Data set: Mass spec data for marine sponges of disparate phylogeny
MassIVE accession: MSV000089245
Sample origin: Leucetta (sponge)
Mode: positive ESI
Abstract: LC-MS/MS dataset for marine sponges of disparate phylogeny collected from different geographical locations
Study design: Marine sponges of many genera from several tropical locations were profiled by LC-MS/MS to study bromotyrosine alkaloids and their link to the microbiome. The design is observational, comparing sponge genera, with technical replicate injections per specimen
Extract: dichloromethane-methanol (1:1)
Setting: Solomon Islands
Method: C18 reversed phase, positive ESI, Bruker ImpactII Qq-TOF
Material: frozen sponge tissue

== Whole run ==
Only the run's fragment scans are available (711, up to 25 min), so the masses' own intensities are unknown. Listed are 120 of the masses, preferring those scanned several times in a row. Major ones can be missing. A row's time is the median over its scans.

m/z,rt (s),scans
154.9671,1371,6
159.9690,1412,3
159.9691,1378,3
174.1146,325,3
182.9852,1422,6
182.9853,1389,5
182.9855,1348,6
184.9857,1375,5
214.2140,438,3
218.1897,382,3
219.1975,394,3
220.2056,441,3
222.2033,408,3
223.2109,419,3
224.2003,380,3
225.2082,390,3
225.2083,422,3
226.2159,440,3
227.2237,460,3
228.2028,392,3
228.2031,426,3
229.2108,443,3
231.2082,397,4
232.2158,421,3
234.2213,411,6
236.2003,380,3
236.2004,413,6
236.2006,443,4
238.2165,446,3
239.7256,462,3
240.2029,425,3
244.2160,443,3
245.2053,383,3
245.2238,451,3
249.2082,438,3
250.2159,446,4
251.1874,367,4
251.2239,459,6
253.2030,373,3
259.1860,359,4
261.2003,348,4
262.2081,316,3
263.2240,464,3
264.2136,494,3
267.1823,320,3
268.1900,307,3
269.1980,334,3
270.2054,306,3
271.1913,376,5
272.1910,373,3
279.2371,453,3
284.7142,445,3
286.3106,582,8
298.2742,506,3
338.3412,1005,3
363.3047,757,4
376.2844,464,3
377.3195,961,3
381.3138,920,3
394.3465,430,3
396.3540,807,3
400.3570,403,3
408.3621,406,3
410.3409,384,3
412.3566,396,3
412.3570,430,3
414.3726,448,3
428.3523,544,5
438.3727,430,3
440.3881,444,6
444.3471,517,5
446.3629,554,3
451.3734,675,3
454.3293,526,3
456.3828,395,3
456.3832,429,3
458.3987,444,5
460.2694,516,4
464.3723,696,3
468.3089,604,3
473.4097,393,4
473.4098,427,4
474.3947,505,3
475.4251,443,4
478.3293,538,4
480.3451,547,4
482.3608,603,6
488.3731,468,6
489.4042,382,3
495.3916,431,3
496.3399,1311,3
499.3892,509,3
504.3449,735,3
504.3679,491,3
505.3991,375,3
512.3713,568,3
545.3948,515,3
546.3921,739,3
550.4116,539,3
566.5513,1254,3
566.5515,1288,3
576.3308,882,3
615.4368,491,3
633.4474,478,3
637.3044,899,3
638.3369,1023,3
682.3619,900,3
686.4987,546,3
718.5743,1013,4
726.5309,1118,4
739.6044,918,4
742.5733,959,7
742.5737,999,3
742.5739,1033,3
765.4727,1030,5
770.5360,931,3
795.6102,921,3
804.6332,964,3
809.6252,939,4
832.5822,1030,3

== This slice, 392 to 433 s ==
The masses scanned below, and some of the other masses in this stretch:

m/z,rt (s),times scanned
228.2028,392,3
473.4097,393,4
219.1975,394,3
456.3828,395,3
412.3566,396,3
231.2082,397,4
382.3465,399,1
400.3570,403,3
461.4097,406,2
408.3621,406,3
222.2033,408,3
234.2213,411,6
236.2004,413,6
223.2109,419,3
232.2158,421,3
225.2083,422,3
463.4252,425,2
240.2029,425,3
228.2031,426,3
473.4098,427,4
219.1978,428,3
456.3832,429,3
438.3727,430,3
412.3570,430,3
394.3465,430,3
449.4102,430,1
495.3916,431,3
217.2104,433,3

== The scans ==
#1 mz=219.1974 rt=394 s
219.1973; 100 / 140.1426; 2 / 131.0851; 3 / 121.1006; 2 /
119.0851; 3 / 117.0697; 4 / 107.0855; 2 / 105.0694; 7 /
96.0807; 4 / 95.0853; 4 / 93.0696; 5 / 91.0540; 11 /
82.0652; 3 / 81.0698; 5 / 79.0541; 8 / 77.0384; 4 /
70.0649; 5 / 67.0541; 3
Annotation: Small ions: 140.1426 C9H18N+. Formula: undetermined. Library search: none.

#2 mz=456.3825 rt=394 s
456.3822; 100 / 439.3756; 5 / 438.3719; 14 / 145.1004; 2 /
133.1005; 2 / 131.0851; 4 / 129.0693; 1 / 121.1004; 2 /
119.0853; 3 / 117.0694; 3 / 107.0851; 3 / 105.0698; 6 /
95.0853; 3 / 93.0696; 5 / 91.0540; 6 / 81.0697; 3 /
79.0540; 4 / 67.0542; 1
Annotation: Ion C30H50NO2+, likely [M+H]+ of C30H49NO2; structure open.
Peaks: 67.0542: C5H7+; 79.0540: C6H7+; 81.0697: C6H9+; 91.0540: C7H7+; 93.0696: C7H9+; 95.0853: C7H11+; 105.0698: C8H9+; 107.0851: C8H11+; 117.0694: C9H9+; 119.0853: C9H11+; 129.0693: C10H9+; 438.3719: C30H48NO+ loss of H2O; 456.3822: precursor

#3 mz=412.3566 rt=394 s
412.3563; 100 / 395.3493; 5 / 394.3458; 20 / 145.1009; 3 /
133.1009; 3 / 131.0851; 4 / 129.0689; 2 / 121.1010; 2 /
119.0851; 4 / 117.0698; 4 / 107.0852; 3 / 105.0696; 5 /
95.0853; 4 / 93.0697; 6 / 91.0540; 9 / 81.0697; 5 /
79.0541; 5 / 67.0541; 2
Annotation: Best formula C28H45NO as [M+H]+; not identified further.
Peaks: 67.0541: C5H7+; 79.0541: C6H7+; 81.0697: C6H9+; 91.0540: C7H7+; 93.0697: C7H9+; 95.0853: C7H11+; 105.0696: C8H9+; 107.0852: C8H11+; 117.0698: C9H9+; 119.0851: C9H11+; 129.0689: C10H9+; 394.3458: C28H44N+ loss of H2O; 412.3563: precursor

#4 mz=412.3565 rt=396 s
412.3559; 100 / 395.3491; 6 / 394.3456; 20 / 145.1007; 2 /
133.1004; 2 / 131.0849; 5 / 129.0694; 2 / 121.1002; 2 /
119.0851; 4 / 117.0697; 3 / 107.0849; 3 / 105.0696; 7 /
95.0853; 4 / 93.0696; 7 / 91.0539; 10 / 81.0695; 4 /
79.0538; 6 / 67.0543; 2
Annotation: C28H46NO+ fits the precursor's mass; [M+H]+ of C28H45NO. Structure not assigned.
Peaks: 67.0543: C5H7+; 79.0538: C6H7+; 81.0695: C6H9+; 91.0539: C7H7+; 93.0696: C7H9+; 95.0853: C7H11+; 105.0696: C8H9+; 107.0849: C8H11+; 117.0697: C9H9+; 119.0851: C9H11+; 129.0694: C10H9+; 394.3456: C28H44N+ loss of H2O; 412.3559: precursor

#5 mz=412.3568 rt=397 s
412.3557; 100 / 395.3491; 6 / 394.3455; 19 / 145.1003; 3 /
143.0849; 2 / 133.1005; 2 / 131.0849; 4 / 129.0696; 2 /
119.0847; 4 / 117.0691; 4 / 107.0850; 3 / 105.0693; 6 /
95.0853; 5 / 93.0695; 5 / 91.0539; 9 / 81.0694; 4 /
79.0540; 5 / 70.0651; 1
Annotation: Formula only (level 4): ion C28H46NO+; adduct uncertain.
Peaks: 70.0651: C4H8N+; 79.0540: C6H7+; 81.0694: C6H9+; 91.0539: C7H7+; 93.0695: C7H9+; 95.0853: C7H11+; 105.0693: C8H9+; 107.0850: C8H11+; 117.0691: C9H9+; 119.0847: C9H11+; 129.0696: C10H9+; 143.0849: C11H11+; 394.3455: C28H44N+ loss of H2O; 412.3557: precursor

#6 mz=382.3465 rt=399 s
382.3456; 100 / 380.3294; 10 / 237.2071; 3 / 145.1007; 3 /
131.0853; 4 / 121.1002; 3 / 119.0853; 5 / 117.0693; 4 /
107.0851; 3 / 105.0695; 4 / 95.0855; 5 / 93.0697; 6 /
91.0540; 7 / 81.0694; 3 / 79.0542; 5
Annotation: Best ion formula, uncertain: C27H44N+.
Peaks: 79.0542: C6H7+; 81.0694: C6H9+; 91.0540: C7H7+; 93.0697: C7H9+; 95.0855: C7H11+; 105.0695: C8H9+; 107.0851: C8H11+; 117.0693: C9H9+; 119.0853: C9H11+; 382.3456: precursor

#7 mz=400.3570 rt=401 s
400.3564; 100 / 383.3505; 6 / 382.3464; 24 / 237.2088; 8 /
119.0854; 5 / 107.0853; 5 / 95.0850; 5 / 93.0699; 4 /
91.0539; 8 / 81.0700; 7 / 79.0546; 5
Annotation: Ion C27H46NO+, likely [M+H]+ of C27H45NO; structure open.
Peaks: 79.0546: C6H7+; 81.0700: C6H9+; 91.0539: C7H7+; 93.0699: C7H9+; 95.0850: C7H11+; 107.0853: C8H11+; 119.0854: C9H11+; 382.3464: C27H44N+ loss of H2O; 400.3564: precursor

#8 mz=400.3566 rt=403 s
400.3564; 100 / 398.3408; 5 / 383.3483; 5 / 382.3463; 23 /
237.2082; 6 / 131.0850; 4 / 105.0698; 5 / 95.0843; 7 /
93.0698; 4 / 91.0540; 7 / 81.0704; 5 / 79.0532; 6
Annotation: Ion C27H46NO+, likely [M+H]+ of C27H45NO; structure open.
Peaks: 79.0532: C6H7+; 81.0704: C6H9+; 91.0540: C7H7+; 93.0698: C7H9+; 95.0843: C7H11+; 105.0698: C8H9+; 382.3463: C27H44N+ loss of H2O; 400.3564: precursor

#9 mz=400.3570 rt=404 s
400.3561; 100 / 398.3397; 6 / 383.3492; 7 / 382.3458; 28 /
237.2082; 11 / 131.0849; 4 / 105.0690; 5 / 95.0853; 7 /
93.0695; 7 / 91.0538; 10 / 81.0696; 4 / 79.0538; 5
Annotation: Ion C27H46NO+, likely [M+H]+ of C27H45NO; structure open. Class: Steroids and steroid derivatives.
Peaks: 79.0538: C6H7+; 81.0696: C6H9+; 91.0538: C7H7+; 93.0695: C7H9+; 95.0853: C7H11+; 105.0690: C8H9+; 382.3458: C27H44N+ loss of H2O; 400.3561: precursor

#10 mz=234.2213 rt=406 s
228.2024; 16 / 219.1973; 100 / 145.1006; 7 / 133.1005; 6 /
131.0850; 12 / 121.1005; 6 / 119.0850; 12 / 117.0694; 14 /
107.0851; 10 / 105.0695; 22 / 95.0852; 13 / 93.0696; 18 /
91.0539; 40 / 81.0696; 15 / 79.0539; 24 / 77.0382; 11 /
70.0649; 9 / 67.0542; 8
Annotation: The ion is C16H28N+.
Peaks: 67.0542: C5H7+; 70.0649: C4H8N+; 77.0382: C6H5+; 79.0539: C6H7+; 81.0696: C6H9+; 91.0539: C7H7+; 93.0696: C7H9+; 95.0852: C7H11+; 105.0695: C8H9+; 107.0851: C8H11+; 117.0694: C9H9+; 119.0850: C9H11+

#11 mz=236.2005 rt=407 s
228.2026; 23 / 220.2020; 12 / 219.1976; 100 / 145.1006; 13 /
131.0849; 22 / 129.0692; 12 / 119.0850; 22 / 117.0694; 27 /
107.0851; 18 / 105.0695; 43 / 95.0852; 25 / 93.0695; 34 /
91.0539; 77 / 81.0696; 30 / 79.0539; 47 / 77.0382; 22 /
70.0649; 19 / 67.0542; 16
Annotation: The ion is C15H26NO+.
Peaks: 67.0542: C5H7+; 70.0649: C4H8N+; 77.0382: C6H5+; 79.0539: C6H7+; 81.0696: C6H9+; 91.0539: C7H7+; 93.0695: C7H9+; 95.0852: C7H11+; 105.0695: C8H9+; 107.0851: C8H11+; 117.0694: C9H9+; 119.0850: C9H11+; 129.0692: C10H9+

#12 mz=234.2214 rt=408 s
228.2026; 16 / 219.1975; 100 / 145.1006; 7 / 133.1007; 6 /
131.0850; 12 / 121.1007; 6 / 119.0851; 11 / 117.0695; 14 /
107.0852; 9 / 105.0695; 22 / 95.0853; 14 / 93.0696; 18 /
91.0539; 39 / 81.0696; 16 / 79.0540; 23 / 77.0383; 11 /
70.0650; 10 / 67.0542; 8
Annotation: The ion is C16H28N+.
Peaks: 67.0542: C5H7+; 70.0650: C4H8N+; 77.0383: C6H5+; 79.0540: C6H7+; 81.0696: C6H9+; 91.0539: C7H7+; 93.0696: C7H9+; 95.0853: C7H11+; 105.0695: C8H9+; 107.0852: C8H11+; 117.0695: C9H9+; 119.0851: C9H11+

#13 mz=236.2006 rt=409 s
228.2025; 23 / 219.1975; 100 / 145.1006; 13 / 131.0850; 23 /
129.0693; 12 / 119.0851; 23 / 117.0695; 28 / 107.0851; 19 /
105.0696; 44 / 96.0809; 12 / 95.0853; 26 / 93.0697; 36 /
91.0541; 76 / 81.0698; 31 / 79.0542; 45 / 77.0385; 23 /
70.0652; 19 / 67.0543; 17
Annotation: The ion is C15H26NO+.
Peaks: 67.0543: C5H7+; 70.0652: C4H8N+; 77.0385: C6H5+; 79.0542: C6H7+; 81.0698: C6H9+; 91.0541: C7H7+; 93.0697: C7H9+; 95.0853: C7H11+; 96.0809: C6H10N+; 105.0696: C8H9+; 107.0851: C8H11+; 117.0695: C9H9+; 119.0851: C9H11+; 129.0693: C10H9+

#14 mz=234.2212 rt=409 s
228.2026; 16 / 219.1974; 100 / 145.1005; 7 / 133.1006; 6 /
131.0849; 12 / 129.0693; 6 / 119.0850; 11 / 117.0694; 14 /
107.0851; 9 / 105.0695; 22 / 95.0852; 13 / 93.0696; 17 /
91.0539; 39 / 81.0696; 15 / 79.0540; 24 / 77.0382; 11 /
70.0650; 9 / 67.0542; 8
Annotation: The ion is C16H28N+.
Peaks: 67.0542: C5H7+; 70.0650: C4H8N+; 77.0382: C6H5+; 79.0540: C6H7+; 81.0696: C6H9+; 91.0539: C7H7+; 93.0696: C7H9+; 95.0852: C7H11+; 105.0695: C8H9+; 107.0851: C8H11+; 117.0694: C9H9+; 119.0850: C9H11+

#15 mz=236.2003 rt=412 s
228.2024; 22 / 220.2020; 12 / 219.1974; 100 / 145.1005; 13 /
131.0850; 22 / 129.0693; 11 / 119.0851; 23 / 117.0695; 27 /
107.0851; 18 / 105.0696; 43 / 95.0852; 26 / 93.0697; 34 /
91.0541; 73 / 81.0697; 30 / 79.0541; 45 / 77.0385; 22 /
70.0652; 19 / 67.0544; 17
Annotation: The ion is C15H26NO+.
Peaks: 67.0544: C5H7+; 70.0652: C4H8N+; 77.0385: C6H5+; 79.0541: C6H7+; 81.0697: C6H9+; 91.0541: C7H7+; 93.0697: C7H9+; 95.0852: C7H11+; 105.0696: C8H9+; 107.0851: C8H11+; 117.0695: C9H9+; 119.0851: C9H11+; 129.0693: C10H9+

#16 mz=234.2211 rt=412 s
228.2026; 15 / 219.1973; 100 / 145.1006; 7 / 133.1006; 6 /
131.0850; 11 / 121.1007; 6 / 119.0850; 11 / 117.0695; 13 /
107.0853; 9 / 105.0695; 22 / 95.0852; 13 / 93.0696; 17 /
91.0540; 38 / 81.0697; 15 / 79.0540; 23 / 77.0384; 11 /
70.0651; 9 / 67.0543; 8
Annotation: The ion is C16H28N+.
Peaks: 67.0543: C5H7+; 70.0651: C4H8N+; 77.0384: C6H5+; 79.0540: C6H7+; 81.0697: C6H9+; 91.0540: C7H7+; 93.0696: C7H9+; 95.0852: C7H11+; 105.0695: C8H9+; 107.0853: C8H11+; 117.0695: C9H9+; 119.0850: C9H11+

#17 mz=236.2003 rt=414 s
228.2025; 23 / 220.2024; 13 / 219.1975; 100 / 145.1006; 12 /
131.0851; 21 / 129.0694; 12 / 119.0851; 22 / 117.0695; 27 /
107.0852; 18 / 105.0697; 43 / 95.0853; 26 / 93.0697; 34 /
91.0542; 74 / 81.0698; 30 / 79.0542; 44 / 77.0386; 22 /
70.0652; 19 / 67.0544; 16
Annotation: The ion is C15H26NO+.
Peaks: 67.0544: C5H7+; 70.0652: C4H8N+; 77.0386: C6H5+; 79.0542: C6H7+; 81.0698: C6H9+; 91.0542: C7H7+; 93.0697: C7H9+; 95.0853: C7H11+; 105.0697: C8H9+; 107.0852: C8H11+; 117.0695: C9H9+; 119.0851: C9H11+; 129.0694: C10H9+

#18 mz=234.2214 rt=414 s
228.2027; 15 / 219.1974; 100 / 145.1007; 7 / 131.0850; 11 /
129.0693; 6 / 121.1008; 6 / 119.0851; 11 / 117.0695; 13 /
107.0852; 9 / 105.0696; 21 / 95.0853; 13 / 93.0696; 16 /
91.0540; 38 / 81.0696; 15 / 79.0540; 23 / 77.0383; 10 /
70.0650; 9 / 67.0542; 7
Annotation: The ion is C16H28N+.
Peaks: 67.0542: C5H7+; 70.0650: C4H8N+; 77.0383: C6H5+; 79.0540: C6H7+; 81.0696: C6H9+; 91.0540: C7H7+; 93.0696: C7H9+; 95.0853: C7H11+; 105.0696: C8H9+; 107.0852: C8H11+; 117.0695: C9H9+; 119.0851: C9H11+

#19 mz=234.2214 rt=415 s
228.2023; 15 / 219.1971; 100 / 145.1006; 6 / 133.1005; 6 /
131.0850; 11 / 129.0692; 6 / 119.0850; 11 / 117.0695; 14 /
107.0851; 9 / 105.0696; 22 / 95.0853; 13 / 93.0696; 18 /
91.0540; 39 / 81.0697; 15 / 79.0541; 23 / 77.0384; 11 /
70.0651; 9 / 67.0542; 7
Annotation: The ion is C16H28N+.
Peaks: 67.0542: C5H7+; 70.0651: C4H8N+; 77.0384: C6H5+; 79.0541: C6H7+; 81.0697: C6H9+; 91.0540: C7H7+; 93.0696: C7H9+; 95.0853: C7H11+; 105.0696: C8H9+; 107.0851: C8H11+; 117.0695: C9H9+; 119.0850: C9H11+

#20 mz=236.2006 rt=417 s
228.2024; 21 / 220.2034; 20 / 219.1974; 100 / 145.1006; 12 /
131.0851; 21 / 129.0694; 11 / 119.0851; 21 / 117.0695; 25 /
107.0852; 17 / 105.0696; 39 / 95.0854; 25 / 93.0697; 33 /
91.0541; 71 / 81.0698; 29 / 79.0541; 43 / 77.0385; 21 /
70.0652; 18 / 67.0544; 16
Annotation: The ion is C15H26NO+.
Peaks: 67.0544: C5H7+; 70.0652: C4H8N+; 77.0385: C6H5+; 79.0541: C6H7+; 81.0698: C6H9+; 91.0541: C7H7+; 93.0697: C7H9+; 95.0854: C7H11+; 105.0696: C8H9+; 107.0852: C8H11+; 117.0695: C9H9+; 119.0851: C9H11+; 129.0694: C10H9+

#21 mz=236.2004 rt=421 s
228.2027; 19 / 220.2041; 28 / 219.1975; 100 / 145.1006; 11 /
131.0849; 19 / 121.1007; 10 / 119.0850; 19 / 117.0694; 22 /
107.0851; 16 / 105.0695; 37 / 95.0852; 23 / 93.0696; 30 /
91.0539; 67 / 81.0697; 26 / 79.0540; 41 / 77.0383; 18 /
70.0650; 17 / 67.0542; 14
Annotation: The ion is C15H26NO+.
Peaks: 67.0542: C5H7+; 70.0650: C4H8N+; 77.0383: C6H5+; 79.0540: C6H7+; 81.0697: C6H9+; 91.0539: C7H7+; 93.0696: C7H9+; 95.0852: C7H11+; 105.0695: C8H9+; 107.0851: C8H11+; 117.0694: C9H9+; 119.0850: C9H11+

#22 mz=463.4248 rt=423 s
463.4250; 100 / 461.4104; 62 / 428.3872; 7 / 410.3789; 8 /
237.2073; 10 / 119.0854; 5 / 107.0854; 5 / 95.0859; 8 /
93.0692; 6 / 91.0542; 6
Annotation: Neutral losses: H2O + NH3 to 428.3872. Ranked ion formulas (unconfirmed): C29H55N2O2+ 0.85. The first would be C29H54N2O2 as [M+H]+. Under C29H55N2O2+: assigned ions: 428.3872 C29H50NO+, 410.3789 C29H48N+, 119.0854 C9H11+, 107.0854 C8H11+, 95.0859 C7H11+, 93.0692 C7H9+, 91.0542 C7H7+. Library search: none.

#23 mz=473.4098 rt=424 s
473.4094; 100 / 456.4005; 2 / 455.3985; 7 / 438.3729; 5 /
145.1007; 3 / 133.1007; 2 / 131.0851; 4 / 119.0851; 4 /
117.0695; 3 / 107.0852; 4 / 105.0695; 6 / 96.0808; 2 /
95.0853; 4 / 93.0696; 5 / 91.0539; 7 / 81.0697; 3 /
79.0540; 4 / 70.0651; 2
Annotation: Tentatively Leucettamol A, CC(N)C(O)CC=CCC=CCC=CCC=CCC=CCC=CCCCCCCC(O)C(C)N or a related isomer (C30H52N2O2, [M+H]+).
Peaks: 70.0651: C4H8N+; 79.0540: C6H7+; 81.0697: C6H9+; 91.0539: C7H7+; 93.0696: C7H9+; 95.0853: C7H11+; 96.0808: C6H10N+; 105.0695: C8H9+; 107.0852: C8H11+; 117.0695: C9H9+; 119.0851: C9H11+; 438.3729: C30H48NO+ loss of H2O + NH3; 455.3985: C30H51N2O+ loss of H2O; 473.4094: precursor

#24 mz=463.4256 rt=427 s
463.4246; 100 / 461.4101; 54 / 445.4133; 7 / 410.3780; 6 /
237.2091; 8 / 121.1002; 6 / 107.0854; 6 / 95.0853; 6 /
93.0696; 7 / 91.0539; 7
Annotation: Ion C29H55N2O2+; neutral C29H54N2O2, RDBE 4; structure open.
Peaks: 91.0539: C7H7+; 93.0696: C7H9+; 95.0853: C7H11+; 107.0854: C8H11+; 410.3780: C29H48N+ loss of 2 H2O + NH3; 445.4133: C29H53N2O+ loss of H2O; 463.4246: precursor

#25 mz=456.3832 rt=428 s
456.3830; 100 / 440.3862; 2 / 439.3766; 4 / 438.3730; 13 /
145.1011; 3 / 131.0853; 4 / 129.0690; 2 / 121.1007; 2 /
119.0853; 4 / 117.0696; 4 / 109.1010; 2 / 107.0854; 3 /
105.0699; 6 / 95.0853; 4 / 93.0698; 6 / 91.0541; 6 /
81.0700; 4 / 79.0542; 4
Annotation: Ion C30H50NO2+, likely [M+H]+ of C30H49NO2; structure open.
Peaks: 79.0542: C6H7+; 81.0700: C6H9+; 91.0541: C7H7+; 93.0698: C7H9+; 95.0853: C7H11+; 105.0699: C8H9+; 107.0854: C8H11+; 109.1010: C8H13+; 117.0696: C9H9+; 119.0853: C9H11+; 129.0690: C10H9+; 438.3730: C30H48NO+ loss of H2O; 456.3830: precursor

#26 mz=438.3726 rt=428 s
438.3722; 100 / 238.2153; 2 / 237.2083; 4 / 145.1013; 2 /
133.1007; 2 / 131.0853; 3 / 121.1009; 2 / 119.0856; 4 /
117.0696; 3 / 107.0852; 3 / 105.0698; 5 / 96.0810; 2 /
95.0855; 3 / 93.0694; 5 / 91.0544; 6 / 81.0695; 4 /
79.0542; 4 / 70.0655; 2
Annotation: Appears at about the same time as scan 25, and together they fit one molecule, C30H49NO2, as [M+H]+ there and [M+H-H2O]+ here. So this ion is probably C30H48NO+.
Peaks: 70.0655: C4H8N+; 79.0542: C6H7+; 81.0695: C6H9+; 91.0544: C7H7+; 93.0694: C7H9+; 95.0855: C7H11+; 96.0810: C6H10N+; 105.0698: C8H9+; 107.0852: C8H11+; 117.0696: C9H9+; 119.0856: C9H11+; 238.2153: C15H28NO+; 438.3722: precursor

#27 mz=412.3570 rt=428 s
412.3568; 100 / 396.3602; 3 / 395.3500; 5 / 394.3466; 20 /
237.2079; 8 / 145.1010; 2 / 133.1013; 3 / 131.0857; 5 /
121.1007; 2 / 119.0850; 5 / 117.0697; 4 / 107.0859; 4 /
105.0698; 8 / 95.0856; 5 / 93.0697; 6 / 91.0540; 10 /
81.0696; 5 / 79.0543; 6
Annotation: Formula only (level 4): C28H45NO, [M+H]+.
Peaks: 79.0543: C6H7+; 81.0696: C6H9+; 91.0540: C7H7+; 93.0697: C7H9+; 95.0856: C7H11+; 105.0698: C8H9+; 107.0859: C8H11+; 117.0697: C9H9+; 119.0850: C9H11+; 394.3466: C28H44N+ loss of H2O; 412.3568: precursor

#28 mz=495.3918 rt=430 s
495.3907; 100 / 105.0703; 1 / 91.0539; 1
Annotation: Comes out with scan 23, and together they fit one molecule, C30H52N2O2, as [M+H]+ there and [M+Na]+ here. That would make the ion C30H52N2NaO2+.
Peaks: 91.0539: C7H7+; 105.0703: C8H9+; 495.3907: precursor

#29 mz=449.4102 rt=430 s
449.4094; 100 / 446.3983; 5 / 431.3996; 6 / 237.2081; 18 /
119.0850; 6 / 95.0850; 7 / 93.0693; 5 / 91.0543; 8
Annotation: Formula C28H52N2O2 ([M+H]+), rings plus double bonds: 4. No structure assigned.
Peaks: 91.0543: C7H7+; 93.0693: C7H9+; 95.0850: C7H11+; 119.0850: C9H11+; 431.3996: C28H51N2O+ loss of H2O; 449.4094: precursor

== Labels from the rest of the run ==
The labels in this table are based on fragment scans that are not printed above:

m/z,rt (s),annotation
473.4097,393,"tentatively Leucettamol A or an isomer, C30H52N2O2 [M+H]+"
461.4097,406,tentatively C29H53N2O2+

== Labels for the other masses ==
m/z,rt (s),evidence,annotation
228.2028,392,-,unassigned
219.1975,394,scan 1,unassigned
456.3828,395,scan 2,probably C30H49NO2 [M+H]+
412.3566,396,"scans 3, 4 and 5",probably C28H45NO [M+H]+
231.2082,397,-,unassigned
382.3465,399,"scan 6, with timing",probably [M+H-H2O]+ of the molecule that gives 400.3570 (C27H45NO)
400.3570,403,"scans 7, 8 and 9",probably C27H45NO [M+H]+
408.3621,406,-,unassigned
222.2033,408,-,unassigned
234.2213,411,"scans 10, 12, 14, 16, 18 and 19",C16H28N+
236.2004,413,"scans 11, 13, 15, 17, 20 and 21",C15H26NO+
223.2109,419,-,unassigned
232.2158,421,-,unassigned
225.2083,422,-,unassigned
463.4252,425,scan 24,C29H55N2O2+
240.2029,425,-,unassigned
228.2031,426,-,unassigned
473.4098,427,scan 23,"tentatively Leucettamol A or an isomer, C30H52N2O2 [M+H]+"
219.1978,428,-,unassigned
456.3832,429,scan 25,probably C30H49NO2 [M+H]+
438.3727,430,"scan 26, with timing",probably [M+H-H2O]+ of the molecule that gives 456.3832 (C30H49NO2)
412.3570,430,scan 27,probably C28H45NO [M+H]+
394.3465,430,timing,probably [M+H-H2O]+ of the molecule that gives 412.3570 (C28H45NO)
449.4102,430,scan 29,probably C28H52N2O2 [M+H]+
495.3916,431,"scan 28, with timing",probably [M+Na]+ of the molecule that gives 473.4098 (tentatively Leucettamol A or an isomer)
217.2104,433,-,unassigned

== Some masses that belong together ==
- At 403 s, 2 masses probably come from one molecule, C27H45NO: 400.3570 [M+H]+ and 382.3465 [M+H-H2O]+.
- At 427 s, 2 masses probably come from one molecule, tentatively Leucettamol A or an isomer (C30H52N2O2): 473.4098 [M+H]+ and 495.3916 [M+Na]+.
- At 429 s, 2 masses probably come from one molecule, C30H49NO2: 456.3832 [M+H]+ and 438.3727 [M+H-H2O]+.
- At 430 s, 2 masses probably come from one molecule, C28H45NO: 412.3570 [M+H]+ and 394.3465 [M+H-H2O]+.